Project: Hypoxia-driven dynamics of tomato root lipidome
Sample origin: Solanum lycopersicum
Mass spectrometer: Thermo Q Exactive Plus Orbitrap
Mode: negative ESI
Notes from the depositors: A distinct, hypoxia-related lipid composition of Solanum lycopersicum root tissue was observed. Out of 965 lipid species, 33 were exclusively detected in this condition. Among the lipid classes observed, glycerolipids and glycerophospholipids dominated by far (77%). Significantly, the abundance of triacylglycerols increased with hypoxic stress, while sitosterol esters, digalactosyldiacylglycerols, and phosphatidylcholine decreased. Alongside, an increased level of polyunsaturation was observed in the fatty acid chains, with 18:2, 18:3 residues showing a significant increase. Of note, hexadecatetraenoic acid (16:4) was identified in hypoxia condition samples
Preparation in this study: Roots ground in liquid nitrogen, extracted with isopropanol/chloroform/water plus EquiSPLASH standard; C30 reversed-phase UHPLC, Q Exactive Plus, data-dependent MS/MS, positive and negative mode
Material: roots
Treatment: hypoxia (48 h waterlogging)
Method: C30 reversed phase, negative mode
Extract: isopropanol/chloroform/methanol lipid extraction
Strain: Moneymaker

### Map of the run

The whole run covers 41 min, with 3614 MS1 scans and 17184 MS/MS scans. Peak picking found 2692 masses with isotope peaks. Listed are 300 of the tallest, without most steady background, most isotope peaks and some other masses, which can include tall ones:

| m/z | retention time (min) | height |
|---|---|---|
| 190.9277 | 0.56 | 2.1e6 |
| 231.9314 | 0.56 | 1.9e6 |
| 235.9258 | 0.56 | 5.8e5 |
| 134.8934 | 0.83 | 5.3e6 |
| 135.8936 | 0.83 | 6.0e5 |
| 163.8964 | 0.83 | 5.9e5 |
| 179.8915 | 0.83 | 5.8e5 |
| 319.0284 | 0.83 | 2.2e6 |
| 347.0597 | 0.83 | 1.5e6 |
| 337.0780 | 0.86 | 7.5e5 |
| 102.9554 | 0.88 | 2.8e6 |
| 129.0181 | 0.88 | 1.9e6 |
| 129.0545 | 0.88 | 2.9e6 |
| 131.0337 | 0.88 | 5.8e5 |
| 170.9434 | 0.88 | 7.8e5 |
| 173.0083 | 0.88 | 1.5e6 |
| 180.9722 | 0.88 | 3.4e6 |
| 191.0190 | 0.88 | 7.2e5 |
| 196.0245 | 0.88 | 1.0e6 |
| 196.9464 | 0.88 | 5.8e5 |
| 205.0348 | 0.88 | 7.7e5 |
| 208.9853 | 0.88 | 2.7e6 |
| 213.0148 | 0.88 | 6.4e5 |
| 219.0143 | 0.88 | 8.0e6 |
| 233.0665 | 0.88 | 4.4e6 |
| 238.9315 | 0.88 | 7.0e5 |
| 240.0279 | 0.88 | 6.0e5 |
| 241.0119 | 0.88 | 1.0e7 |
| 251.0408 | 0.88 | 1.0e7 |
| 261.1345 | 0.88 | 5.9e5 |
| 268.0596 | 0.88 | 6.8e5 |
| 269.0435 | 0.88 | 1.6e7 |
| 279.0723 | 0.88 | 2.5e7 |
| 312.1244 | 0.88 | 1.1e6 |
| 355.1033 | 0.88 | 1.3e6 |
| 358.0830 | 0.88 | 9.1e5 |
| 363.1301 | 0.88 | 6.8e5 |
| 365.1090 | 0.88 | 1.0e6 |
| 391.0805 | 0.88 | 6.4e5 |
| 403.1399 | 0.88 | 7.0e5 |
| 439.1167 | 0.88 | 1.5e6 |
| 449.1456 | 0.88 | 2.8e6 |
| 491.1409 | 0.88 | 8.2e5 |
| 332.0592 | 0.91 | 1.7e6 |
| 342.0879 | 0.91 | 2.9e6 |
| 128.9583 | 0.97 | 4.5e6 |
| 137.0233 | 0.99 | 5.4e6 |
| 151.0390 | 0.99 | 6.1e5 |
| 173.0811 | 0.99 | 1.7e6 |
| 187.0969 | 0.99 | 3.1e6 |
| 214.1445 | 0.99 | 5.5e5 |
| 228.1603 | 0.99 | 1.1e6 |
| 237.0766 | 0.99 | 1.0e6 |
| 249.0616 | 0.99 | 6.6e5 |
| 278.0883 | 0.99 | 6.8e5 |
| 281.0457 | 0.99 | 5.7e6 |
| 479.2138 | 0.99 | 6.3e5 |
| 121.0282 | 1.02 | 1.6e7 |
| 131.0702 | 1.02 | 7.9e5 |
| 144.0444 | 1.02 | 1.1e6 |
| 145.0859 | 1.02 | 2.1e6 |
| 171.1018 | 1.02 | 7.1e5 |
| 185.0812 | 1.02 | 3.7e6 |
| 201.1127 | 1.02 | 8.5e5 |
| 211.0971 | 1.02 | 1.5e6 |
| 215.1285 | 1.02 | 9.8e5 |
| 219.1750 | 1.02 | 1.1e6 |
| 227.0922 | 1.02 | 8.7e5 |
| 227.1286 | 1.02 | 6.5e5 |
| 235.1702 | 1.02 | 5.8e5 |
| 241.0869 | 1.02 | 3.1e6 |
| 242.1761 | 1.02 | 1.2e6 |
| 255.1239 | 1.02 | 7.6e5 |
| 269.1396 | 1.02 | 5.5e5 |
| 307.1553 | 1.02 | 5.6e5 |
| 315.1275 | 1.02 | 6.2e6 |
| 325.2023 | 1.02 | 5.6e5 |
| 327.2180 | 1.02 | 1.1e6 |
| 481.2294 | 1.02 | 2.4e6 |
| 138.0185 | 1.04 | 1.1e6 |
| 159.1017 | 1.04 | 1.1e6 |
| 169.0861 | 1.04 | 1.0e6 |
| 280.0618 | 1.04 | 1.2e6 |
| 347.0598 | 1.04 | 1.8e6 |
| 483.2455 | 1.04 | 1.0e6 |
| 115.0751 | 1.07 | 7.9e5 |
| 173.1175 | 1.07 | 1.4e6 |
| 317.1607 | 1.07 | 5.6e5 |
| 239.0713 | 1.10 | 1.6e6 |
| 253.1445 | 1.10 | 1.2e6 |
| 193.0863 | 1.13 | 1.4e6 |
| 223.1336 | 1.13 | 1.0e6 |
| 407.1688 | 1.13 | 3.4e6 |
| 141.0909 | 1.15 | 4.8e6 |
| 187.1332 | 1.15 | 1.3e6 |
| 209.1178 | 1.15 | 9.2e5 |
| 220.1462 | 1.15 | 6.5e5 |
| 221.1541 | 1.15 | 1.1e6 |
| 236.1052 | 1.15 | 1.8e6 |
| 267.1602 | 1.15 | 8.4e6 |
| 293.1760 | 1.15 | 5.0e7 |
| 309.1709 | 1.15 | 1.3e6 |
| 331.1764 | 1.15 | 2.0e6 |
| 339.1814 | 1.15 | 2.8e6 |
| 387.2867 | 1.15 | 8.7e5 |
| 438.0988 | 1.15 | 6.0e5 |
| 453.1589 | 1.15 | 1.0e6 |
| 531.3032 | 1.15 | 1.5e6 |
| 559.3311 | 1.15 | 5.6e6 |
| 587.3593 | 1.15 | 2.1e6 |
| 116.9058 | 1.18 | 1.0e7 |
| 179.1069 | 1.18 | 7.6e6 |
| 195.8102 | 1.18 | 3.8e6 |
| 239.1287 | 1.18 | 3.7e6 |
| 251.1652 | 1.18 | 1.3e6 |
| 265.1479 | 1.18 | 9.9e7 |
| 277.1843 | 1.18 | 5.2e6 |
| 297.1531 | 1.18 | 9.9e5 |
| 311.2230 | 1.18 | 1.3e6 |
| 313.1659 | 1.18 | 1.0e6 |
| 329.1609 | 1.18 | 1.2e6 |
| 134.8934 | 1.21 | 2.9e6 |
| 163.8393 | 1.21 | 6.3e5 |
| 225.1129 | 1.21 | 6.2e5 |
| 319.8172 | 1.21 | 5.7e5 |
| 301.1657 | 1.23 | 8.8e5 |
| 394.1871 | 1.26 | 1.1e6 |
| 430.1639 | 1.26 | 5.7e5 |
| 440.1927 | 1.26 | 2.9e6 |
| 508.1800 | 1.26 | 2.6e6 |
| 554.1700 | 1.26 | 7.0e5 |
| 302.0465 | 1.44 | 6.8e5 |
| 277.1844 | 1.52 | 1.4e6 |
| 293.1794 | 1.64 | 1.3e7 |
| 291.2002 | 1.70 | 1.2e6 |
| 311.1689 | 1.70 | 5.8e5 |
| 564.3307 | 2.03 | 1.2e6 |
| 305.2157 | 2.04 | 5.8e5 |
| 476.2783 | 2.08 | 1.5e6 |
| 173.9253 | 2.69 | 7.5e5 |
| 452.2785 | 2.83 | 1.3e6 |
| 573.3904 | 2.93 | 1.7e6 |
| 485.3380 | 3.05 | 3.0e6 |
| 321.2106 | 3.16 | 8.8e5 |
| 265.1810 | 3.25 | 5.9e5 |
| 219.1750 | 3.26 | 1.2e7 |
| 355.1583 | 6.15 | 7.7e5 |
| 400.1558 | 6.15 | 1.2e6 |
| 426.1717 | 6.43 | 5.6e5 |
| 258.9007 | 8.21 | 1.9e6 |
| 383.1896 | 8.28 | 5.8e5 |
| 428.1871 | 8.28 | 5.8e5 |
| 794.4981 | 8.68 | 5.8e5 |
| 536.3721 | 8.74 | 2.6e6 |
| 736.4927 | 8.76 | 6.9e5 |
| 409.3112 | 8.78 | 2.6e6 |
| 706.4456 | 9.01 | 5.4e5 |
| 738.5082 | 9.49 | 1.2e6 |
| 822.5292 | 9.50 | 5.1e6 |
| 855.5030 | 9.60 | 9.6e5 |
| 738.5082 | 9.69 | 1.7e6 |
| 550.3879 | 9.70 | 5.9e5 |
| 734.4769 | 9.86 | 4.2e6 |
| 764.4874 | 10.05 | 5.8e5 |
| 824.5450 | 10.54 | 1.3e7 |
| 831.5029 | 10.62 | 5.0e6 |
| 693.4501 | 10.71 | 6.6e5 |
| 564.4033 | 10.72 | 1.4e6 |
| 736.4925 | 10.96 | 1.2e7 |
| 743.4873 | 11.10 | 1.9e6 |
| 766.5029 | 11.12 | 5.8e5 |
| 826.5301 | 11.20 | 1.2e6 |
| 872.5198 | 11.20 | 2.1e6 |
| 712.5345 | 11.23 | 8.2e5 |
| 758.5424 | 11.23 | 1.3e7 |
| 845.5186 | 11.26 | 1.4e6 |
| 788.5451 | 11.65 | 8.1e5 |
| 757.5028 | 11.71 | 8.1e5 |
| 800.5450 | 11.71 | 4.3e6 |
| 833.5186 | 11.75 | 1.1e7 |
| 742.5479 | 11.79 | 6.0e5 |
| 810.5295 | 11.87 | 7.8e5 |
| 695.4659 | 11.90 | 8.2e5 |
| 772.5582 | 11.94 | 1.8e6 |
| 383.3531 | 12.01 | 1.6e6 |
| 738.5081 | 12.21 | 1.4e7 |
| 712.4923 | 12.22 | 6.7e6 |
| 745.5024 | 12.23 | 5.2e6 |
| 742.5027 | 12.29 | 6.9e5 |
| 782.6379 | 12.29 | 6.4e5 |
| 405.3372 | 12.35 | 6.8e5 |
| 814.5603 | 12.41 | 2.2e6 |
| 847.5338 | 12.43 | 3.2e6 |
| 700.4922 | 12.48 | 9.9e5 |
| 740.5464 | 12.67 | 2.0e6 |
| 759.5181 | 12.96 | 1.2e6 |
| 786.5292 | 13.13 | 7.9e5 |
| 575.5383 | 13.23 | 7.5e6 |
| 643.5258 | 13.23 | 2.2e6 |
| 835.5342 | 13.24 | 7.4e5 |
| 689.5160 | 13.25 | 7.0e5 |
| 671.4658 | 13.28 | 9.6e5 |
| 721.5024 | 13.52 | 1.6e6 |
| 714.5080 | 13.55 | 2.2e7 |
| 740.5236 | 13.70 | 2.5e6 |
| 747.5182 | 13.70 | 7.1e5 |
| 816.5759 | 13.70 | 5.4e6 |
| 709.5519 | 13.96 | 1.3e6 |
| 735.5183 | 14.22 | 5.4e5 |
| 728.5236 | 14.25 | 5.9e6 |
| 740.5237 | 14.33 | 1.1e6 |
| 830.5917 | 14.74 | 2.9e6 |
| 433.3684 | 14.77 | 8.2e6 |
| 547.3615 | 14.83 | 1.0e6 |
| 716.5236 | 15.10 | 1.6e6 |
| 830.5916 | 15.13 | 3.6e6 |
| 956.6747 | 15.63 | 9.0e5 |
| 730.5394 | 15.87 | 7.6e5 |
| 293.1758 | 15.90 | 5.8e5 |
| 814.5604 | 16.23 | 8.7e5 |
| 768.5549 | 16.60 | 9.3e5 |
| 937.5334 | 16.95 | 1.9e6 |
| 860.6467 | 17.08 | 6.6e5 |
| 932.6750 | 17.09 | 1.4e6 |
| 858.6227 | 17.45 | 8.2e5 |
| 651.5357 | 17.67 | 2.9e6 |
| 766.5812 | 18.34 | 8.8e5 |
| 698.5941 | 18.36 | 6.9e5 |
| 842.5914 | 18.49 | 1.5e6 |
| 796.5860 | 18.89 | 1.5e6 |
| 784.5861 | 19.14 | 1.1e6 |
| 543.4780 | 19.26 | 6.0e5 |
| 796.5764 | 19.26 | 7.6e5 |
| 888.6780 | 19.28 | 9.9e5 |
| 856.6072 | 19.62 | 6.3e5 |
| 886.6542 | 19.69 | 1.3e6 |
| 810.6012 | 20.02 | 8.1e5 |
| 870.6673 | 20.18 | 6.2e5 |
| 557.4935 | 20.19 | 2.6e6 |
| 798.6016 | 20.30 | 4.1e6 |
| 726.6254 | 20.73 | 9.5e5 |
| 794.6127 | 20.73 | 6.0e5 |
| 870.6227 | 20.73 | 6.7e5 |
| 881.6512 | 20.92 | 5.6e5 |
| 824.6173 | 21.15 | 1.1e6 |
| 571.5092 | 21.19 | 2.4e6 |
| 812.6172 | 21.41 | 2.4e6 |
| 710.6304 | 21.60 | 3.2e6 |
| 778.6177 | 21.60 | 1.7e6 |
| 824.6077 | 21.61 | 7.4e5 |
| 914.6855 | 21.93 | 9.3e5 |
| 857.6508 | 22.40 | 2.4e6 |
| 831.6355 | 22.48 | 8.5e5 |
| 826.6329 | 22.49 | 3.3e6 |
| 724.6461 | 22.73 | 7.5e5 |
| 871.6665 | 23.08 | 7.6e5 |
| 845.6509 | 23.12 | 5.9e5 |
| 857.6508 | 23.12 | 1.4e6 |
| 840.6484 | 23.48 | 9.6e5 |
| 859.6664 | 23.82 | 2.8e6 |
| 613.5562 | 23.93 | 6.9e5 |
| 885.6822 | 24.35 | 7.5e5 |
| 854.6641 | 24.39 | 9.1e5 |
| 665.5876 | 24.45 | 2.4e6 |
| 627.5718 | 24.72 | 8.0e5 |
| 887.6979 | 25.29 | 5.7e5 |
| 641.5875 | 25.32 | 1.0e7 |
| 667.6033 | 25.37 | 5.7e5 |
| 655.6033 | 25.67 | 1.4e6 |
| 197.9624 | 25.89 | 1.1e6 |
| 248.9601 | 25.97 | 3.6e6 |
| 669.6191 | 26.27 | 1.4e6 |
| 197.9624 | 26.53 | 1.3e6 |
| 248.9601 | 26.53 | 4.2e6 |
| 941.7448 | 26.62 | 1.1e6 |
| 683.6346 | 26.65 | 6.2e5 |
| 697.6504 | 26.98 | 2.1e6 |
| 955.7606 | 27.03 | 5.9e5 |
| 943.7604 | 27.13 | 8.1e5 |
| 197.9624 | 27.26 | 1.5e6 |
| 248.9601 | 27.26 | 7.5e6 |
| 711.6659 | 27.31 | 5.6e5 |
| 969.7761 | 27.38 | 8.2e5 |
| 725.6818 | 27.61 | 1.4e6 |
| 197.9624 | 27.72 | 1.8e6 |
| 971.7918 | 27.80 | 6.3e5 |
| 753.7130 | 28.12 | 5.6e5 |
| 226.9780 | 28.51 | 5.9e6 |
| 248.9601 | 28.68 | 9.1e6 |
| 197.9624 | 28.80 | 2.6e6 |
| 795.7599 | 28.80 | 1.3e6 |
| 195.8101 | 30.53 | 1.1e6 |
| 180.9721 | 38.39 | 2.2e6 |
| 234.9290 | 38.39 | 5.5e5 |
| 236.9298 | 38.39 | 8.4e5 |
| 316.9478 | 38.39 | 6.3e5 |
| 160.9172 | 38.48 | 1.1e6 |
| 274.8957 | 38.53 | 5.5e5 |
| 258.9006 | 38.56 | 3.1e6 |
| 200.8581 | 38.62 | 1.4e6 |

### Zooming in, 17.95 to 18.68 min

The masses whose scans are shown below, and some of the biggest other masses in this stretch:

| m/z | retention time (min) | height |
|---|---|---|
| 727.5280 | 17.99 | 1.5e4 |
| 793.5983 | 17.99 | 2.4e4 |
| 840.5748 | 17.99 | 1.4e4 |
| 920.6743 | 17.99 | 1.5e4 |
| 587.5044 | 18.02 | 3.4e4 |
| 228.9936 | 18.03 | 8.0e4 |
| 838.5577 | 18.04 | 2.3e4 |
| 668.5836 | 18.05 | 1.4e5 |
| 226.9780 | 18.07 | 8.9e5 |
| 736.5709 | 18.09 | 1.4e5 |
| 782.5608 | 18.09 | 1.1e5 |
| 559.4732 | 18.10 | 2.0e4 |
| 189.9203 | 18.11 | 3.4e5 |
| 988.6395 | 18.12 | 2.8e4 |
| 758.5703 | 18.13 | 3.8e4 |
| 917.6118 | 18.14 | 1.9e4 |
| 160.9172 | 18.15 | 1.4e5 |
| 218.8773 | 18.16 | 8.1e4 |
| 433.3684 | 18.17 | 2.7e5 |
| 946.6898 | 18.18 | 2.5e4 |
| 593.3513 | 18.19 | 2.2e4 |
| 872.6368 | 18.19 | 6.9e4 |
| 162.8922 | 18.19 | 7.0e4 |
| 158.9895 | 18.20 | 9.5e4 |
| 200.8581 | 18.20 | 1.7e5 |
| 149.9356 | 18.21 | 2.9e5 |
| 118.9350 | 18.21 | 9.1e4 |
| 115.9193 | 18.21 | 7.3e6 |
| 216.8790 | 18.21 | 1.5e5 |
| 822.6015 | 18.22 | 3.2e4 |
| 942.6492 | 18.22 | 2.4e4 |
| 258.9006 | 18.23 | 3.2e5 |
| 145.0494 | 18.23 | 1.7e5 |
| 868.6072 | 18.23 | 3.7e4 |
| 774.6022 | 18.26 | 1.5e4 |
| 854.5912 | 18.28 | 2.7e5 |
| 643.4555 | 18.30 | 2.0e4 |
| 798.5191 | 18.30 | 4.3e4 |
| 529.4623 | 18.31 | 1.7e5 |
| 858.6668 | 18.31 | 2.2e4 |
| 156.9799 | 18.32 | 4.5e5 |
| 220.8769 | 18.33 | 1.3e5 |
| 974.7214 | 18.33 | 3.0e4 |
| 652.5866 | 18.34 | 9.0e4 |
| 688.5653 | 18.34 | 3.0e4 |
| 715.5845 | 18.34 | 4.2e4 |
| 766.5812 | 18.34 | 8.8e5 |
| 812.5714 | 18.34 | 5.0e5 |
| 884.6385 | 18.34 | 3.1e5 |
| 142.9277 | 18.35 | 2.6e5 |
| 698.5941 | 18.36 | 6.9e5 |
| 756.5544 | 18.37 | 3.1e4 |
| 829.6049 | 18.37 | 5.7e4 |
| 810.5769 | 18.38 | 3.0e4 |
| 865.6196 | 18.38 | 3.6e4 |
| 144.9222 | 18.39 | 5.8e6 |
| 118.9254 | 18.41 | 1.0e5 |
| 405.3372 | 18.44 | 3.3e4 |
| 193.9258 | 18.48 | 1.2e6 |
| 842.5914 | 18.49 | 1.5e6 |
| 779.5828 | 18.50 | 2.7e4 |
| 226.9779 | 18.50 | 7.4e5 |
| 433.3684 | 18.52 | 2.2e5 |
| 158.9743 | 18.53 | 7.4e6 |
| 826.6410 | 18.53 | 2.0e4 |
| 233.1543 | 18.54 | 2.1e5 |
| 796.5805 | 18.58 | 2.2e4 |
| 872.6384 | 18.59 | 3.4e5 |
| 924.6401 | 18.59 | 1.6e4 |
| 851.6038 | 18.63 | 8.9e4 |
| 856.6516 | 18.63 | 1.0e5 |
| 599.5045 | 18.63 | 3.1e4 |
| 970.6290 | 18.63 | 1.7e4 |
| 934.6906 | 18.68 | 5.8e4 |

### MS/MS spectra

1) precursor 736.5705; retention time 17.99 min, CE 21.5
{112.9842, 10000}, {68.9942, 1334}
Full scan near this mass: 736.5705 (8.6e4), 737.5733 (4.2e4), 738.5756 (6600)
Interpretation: Tentative composition C41H79NNaO8-. Another ion of the same compound would help confirm this.

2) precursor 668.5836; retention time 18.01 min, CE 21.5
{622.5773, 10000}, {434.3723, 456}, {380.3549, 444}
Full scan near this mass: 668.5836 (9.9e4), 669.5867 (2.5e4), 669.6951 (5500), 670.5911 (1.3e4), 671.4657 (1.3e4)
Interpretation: Tentative composition C40H78NO6-.
Peaks:
  622.5773: C39H76NO4-

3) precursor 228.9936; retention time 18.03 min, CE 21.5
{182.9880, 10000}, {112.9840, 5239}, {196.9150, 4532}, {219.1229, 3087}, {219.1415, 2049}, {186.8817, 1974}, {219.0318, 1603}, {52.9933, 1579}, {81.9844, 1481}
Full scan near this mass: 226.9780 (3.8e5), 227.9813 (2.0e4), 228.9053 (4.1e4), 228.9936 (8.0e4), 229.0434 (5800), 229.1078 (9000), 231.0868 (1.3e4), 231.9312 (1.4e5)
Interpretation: Tentative composition C4H3F6O4-. Another ion of the same compound would help confirm this.

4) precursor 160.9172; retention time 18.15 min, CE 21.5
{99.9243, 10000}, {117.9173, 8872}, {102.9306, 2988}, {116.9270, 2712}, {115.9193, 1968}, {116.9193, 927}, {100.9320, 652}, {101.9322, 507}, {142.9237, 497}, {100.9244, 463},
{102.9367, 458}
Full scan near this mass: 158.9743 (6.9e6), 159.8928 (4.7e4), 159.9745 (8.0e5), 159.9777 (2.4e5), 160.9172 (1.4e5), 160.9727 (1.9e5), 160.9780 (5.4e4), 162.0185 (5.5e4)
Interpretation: Reads as inorganic or metal-containing ion. The spectrum may be mixed.

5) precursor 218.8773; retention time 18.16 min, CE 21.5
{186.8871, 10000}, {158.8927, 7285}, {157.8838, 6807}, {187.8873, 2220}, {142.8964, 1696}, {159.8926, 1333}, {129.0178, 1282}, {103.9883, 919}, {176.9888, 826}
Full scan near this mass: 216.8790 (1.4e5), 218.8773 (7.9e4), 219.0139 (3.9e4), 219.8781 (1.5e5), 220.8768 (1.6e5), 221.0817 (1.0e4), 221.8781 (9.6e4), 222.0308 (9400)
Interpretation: Reads as inorganic or metal-containing ion.

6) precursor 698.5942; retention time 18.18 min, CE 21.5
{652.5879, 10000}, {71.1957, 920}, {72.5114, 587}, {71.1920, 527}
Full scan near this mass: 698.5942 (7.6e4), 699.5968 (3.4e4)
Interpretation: The ion is C41H80NO7-. A better scan would help confirm this.
Peaks:
  652.5879: C40H78NO5-

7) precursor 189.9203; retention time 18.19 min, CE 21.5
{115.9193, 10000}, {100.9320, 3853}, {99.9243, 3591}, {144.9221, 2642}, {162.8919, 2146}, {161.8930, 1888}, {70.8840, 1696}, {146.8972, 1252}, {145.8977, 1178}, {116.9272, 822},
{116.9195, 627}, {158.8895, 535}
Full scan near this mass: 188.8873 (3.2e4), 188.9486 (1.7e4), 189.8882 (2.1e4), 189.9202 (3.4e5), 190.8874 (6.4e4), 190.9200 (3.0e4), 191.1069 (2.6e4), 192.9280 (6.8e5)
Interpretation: Reads as inorganic or metal-containing ion.

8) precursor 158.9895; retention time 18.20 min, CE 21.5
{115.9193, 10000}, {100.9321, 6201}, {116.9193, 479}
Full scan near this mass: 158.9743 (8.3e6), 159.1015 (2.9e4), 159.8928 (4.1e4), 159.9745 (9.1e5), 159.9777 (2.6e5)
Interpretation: Reads as inorganic or metal-containing ion. The spectrum may be mixed.

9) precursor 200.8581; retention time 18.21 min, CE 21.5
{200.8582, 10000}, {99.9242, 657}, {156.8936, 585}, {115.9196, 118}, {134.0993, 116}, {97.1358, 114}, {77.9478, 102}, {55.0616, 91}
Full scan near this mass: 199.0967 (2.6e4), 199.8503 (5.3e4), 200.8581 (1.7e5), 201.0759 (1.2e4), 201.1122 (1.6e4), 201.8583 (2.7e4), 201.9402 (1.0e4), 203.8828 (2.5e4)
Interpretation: Reads as inorganic or metal-containing ion.

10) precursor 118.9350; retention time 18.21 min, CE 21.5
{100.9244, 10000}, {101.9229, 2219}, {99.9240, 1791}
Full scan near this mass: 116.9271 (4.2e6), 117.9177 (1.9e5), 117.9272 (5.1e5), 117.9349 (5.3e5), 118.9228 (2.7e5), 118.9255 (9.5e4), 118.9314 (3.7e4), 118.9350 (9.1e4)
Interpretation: Reads as inorganic or metal-containing ion. A better scan would help confirm this. The spectrum may be mixed.

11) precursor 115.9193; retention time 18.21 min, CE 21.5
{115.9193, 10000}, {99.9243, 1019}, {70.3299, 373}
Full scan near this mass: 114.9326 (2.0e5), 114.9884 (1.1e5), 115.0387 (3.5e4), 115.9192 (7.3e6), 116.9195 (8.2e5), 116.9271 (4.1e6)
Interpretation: Reads as inorganic or metal-containing ion. A better scan would help confirm this.

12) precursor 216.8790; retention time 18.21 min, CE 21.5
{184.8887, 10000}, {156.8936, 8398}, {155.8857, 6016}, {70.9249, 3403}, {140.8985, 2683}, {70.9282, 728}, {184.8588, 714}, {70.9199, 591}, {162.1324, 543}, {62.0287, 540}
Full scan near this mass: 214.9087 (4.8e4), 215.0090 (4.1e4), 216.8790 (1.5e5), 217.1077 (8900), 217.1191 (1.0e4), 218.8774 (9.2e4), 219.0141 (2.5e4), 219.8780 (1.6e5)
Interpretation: Reads as inorganic or metal-containing ion.

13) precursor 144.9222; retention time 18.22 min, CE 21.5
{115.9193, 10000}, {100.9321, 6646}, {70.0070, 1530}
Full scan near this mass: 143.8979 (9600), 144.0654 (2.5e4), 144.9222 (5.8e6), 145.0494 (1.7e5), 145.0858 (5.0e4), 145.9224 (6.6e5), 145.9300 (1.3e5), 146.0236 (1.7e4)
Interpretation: Reads as inorganic or metal-containing ion.

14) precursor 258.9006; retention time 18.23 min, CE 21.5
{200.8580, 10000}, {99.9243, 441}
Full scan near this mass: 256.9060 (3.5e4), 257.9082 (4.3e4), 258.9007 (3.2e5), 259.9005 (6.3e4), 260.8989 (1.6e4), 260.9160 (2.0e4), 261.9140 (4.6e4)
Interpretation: Reads as inorganic or metal-containing ion. A better scan would help confirm this.

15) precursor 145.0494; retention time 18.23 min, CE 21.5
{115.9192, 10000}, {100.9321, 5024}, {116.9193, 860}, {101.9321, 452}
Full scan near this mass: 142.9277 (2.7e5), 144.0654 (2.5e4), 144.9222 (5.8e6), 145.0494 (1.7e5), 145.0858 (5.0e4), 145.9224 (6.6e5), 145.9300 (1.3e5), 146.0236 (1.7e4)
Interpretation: Reads as inorganic or metal-containing ion. The spectrum may be mixed.

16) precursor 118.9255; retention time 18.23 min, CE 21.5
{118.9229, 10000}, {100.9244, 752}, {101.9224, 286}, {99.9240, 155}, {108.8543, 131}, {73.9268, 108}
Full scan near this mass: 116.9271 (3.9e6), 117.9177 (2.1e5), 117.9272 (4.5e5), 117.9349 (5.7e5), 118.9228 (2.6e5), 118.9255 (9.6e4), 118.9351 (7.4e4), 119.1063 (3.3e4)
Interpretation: Reads as inorganic or metal-containing ion.

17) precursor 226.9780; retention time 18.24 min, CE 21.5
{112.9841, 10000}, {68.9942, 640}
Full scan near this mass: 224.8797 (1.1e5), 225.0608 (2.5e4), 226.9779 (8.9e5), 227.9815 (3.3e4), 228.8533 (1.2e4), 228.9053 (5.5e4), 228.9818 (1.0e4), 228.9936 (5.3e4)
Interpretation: Reads as inorganic or metal-containing ion. A better scan would help confirm this.

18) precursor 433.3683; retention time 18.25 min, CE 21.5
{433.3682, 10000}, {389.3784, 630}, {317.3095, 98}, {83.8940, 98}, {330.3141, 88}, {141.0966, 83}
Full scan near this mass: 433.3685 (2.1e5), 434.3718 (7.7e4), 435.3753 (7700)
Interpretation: Tentative composition C28H49O3-.
Peaks:
  389.3784: C27H49O-
  433.3682: C28H49O3- precursor

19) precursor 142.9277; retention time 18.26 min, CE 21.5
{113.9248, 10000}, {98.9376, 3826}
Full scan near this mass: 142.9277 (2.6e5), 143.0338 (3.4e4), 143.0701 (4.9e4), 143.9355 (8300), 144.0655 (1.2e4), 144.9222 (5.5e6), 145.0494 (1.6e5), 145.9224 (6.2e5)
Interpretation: Reads as inorganic or metal-containing ion. A better scan would help confirm this.

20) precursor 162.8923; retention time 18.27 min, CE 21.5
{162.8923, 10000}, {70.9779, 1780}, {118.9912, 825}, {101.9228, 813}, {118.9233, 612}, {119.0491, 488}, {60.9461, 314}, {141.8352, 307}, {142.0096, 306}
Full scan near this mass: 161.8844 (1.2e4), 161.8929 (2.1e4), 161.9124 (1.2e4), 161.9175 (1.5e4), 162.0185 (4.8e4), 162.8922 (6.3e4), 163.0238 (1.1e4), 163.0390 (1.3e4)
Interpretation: Reads as inorganic or metal-containing ion.

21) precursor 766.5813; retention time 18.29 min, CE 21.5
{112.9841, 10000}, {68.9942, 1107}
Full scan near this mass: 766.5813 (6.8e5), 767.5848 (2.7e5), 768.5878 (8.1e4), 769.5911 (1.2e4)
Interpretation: Elutes with scan 6, and together they fit one molecule, C40H79NO5, as [M+HCOO]- there and [M+HCOO+HCOONa]- here. So this ion is probably C42H81NNaO9-.

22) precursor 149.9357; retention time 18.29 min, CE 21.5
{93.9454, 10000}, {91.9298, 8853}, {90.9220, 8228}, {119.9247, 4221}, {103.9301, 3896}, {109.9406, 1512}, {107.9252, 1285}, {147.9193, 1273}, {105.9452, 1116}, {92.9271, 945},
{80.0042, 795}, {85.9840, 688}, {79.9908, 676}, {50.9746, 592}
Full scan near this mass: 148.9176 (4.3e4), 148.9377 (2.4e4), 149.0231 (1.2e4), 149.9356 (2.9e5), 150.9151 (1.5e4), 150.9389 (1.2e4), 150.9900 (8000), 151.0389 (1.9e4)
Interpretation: Reads as inorganic or metal-containing ion.

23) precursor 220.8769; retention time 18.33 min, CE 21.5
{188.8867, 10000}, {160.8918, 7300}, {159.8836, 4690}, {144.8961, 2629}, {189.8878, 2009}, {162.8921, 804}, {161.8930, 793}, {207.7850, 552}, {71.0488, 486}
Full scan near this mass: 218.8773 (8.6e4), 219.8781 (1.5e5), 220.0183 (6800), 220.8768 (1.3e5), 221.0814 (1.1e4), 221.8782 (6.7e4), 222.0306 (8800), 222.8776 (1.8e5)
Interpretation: Reads as inorganic or metal-containing ion.

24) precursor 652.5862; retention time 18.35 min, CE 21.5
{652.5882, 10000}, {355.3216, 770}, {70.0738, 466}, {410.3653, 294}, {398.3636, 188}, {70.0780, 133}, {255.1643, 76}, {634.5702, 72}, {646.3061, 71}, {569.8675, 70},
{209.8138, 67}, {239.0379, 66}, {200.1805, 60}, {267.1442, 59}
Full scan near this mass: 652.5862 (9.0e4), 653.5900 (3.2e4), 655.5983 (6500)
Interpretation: Elutes with scan 6, and the two masses fit one molecule, C40H79NO5, as [M+HCOO]- there and [M-H]- here. Tentatively the lipid Cer 40:1;O4 (C40H79NO5, [M-H]-). Another ion of the same compound would help confirm this.
Peaks:
  355.3216: C22H43O3-
  398.3636: C24H48NO3-
  652.5882: C40H78NO5- precursor

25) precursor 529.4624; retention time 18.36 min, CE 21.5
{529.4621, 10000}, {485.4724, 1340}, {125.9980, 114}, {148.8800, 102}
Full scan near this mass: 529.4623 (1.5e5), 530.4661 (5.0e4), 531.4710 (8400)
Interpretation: Ion C35H61O3-, likely [M-H]- of C35H62O3; structure open.
Peaks:
  485.4724: C34H61O-
  529.4621: C35H61O3- precursor

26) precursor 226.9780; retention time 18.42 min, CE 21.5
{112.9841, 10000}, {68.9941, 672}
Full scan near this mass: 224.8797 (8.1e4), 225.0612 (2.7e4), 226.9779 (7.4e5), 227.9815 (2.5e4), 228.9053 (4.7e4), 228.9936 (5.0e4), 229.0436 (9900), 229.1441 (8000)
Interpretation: Reads as inorganic or metal-containing ion. A better scan would help confirm this.

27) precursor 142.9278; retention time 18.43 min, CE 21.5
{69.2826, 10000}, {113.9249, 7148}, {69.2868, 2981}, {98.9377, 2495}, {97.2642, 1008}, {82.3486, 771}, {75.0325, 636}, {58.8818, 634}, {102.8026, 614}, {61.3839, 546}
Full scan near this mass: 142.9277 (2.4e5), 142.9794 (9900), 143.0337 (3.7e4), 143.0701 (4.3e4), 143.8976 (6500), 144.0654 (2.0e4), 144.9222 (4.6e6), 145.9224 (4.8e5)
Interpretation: Reads as inorganic or metal-containing ion. A better scan would help confirm this.

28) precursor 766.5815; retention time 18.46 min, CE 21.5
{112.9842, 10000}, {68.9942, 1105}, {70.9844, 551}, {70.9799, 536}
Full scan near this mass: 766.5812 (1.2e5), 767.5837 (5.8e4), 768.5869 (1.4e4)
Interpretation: Comes out with scan 24, and the two masses fit one molecule, C40H79NO5, as [M-H]- there and [M+CF3COO]- here. From this scan alone: Tentative composition C42H81NNaO9-. Another ion of the same compound would help confirm this.

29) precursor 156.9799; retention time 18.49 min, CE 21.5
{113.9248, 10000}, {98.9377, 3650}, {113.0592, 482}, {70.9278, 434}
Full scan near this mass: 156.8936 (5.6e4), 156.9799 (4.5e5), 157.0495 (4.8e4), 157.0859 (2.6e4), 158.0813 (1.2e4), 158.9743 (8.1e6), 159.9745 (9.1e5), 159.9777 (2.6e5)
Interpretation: Reads as inorganic or metal-containing ion.

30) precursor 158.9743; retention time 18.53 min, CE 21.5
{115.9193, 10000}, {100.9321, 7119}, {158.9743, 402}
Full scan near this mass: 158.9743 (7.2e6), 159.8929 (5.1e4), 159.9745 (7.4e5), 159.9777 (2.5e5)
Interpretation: Reads as inorganic or metal-containing ion.

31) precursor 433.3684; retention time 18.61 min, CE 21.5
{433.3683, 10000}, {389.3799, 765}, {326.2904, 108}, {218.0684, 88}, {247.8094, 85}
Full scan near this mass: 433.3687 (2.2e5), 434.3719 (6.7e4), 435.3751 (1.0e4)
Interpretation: Ion C28H49O3-, likely [M-H]- of C28H50O3; structure open.

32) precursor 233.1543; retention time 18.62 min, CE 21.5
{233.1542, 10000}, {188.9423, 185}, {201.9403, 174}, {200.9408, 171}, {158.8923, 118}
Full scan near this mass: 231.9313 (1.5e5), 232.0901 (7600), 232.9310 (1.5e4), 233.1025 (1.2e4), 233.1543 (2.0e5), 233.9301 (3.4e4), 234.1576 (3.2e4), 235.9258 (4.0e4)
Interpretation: Reads as inorganic or metal-containing ion. A better scan would help confirm this.

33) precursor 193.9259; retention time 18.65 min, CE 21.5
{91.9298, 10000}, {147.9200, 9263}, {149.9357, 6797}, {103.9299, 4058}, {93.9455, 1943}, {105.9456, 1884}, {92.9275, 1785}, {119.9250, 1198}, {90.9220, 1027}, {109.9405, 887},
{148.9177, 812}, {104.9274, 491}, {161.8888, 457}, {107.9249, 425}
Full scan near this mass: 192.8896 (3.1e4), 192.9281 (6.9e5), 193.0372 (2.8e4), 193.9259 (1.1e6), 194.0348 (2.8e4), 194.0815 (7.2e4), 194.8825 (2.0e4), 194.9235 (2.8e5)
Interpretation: Reads as inorganic or metal-containing ion.

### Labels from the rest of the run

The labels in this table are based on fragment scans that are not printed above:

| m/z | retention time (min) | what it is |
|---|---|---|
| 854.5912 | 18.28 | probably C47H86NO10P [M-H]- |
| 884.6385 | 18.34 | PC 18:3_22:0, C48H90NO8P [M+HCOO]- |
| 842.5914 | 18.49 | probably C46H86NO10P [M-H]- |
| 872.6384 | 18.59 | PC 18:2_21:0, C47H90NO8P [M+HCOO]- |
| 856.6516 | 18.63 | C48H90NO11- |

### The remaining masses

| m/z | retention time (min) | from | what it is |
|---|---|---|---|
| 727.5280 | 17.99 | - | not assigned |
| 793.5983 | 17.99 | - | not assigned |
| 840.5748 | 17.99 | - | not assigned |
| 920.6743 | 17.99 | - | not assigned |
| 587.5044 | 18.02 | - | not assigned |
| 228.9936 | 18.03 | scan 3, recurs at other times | tentatively C4H3F6O4- (perhaps background, or a peak's tail) |
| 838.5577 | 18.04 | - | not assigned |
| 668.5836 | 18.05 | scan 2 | tentatively C40H78NO6- |
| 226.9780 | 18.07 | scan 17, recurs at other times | probably an inorganic or metal-containing ion (perhaps background, or a peak's tail) |
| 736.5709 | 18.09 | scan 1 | tentatively C41H79NNaO8- |
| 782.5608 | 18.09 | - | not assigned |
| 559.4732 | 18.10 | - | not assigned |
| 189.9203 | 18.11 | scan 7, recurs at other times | probably an inorganic or metal-containing ion (perhaps background, or a peak's tail) |
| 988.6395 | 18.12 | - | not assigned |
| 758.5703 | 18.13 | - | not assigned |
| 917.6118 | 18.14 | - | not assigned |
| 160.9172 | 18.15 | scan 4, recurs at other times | probably an inorganic or metal-containing ion (perhaps background, or a peak's tail) |
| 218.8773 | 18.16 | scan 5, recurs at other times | probably an inorganic or metal-containing ion (perhaps background, or a peak's tail) |
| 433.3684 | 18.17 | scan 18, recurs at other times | tentatively C28H49O3- (perhaps background, or a peak's tail) |
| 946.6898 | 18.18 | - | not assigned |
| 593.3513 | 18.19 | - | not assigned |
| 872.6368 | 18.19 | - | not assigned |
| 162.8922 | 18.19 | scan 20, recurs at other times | probably an inorganic or metal-containing ion (perhaps background, or a peak's tail) |
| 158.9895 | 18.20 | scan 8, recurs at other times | probably an inorganic or metal-containing ion (perhaps background, or a peak's tail) |
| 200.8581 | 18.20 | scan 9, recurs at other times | probably an inorganic or metal-containing ion (perhaps background, or a peak's tail) |
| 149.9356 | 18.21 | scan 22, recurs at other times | probably an inorganic or metal-containing ion (perhaps background, or a peak's tail) |
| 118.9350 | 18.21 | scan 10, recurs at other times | probably an inorganic or metal-containing ion (perhaps background, or a peak's tail) |
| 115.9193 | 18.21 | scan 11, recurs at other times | probably an inorganic or metal-containing ion (perhaps background, or a peak's tail) |
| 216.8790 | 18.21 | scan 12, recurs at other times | probably an inorganic or metal-containing ion (perhaps background, or a peak's tail) |
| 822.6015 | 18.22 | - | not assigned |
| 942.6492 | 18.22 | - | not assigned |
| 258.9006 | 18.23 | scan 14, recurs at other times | probably an inorganic or metal-containing ion (perhaps background, or a peak's tail) |
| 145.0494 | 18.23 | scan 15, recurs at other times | probably an inorganic or metal-containing ion (perhaps background, or a peak's tail) |
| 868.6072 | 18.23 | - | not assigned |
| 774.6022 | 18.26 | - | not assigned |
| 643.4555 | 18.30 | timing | probably [M+CF3COO]- of the molecule that gives 529.4623 (C35H62O3) |
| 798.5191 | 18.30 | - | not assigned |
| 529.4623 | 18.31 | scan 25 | probably C35H62O3 [M-H]- |
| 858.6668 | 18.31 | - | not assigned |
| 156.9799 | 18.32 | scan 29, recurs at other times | probably an inorganic or metal-containing ion (perhaps background, or a peak's tail) |
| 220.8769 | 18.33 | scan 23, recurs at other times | probably an inorganic or metal-containing ion (perhaps background, or a peak's tail) |
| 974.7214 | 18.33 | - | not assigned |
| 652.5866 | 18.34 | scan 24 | tentatively Cer 40:1;O4, C40H79NO5 [M-H]- |
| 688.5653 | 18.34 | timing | probably [M+Cl]- of the molecule that gives 652.5866 (tentatively Cer 40:1;O4) |
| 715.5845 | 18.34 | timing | probably [M+NO3]- of the molecule that gives 652.5866 (tentatively Cer 40:1;O4) |
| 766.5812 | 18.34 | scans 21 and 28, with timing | tentatively C42H81NNaO9- (the spectrum may be mixed), though it may just be [M+CF3COO]- of the molecule that gives 652.5866 (tentatively Cer 40:1;O4) |
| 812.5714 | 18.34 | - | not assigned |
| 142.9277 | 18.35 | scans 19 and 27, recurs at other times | probably an inorganic or metal-containing ion (perhaps background, or a peak's tail) |
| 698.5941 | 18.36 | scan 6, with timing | probably [M+HCOO]- of the molecule that gives 652.5866 (tentatively Cer 40:1;O4) |
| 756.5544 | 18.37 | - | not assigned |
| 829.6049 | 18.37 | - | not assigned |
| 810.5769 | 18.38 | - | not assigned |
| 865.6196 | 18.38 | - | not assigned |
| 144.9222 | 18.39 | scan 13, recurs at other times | probably an inorganic or metal-containing ion (perhaps background, or a peak's tail) |
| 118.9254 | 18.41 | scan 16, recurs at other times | probably an inorganic or metal-containing ion (perhaps background, or a peak's tail) |
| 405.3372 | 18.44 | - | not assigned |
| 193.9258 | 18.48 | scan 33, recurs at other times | probably an inorganic or metal-containing ion (perhaps background, or a peak's tail) |
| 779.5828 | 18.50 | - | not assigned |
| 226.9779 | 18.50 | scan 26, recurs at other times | probably an inorganic or metal-containing ion (perhaps background, or a peak's tail) |
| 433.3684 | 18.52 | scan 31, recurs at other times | probably C28H50O3 [M-H]- (perhaps background, or a peak's tail) |
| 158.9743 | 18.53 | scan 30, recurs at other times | probably an inorganic or metal-containing ion (perhaps background, or a peak's tail) |
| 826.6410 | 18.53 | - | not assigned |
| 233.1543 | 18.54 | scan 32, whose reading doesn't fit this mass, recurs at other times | not assigned (perhaps background, or a peak's tail) |
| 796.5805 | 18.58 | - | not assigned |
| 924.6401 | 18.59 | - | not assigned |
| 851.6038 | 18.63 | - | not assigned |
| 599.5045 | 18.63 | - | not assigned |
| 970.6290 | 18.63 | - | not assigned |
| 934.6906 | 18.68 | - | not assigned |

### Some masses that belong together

- At 18.31 min, 2 masses probably come from one molecule, C35H62O3: 529.4623 [M-H]- and 643.4555 [M+CF3COO]-.
- At 18.34 min, 4 masses probably come from one molecule, tentatively Cer 40:1;O4 (C40H79NO5): 652.5866 [M-H]-, 698.5941 [M+HCOO]-, 688.5653 [M+Cl]- and 715.5845 [M+NO3]-.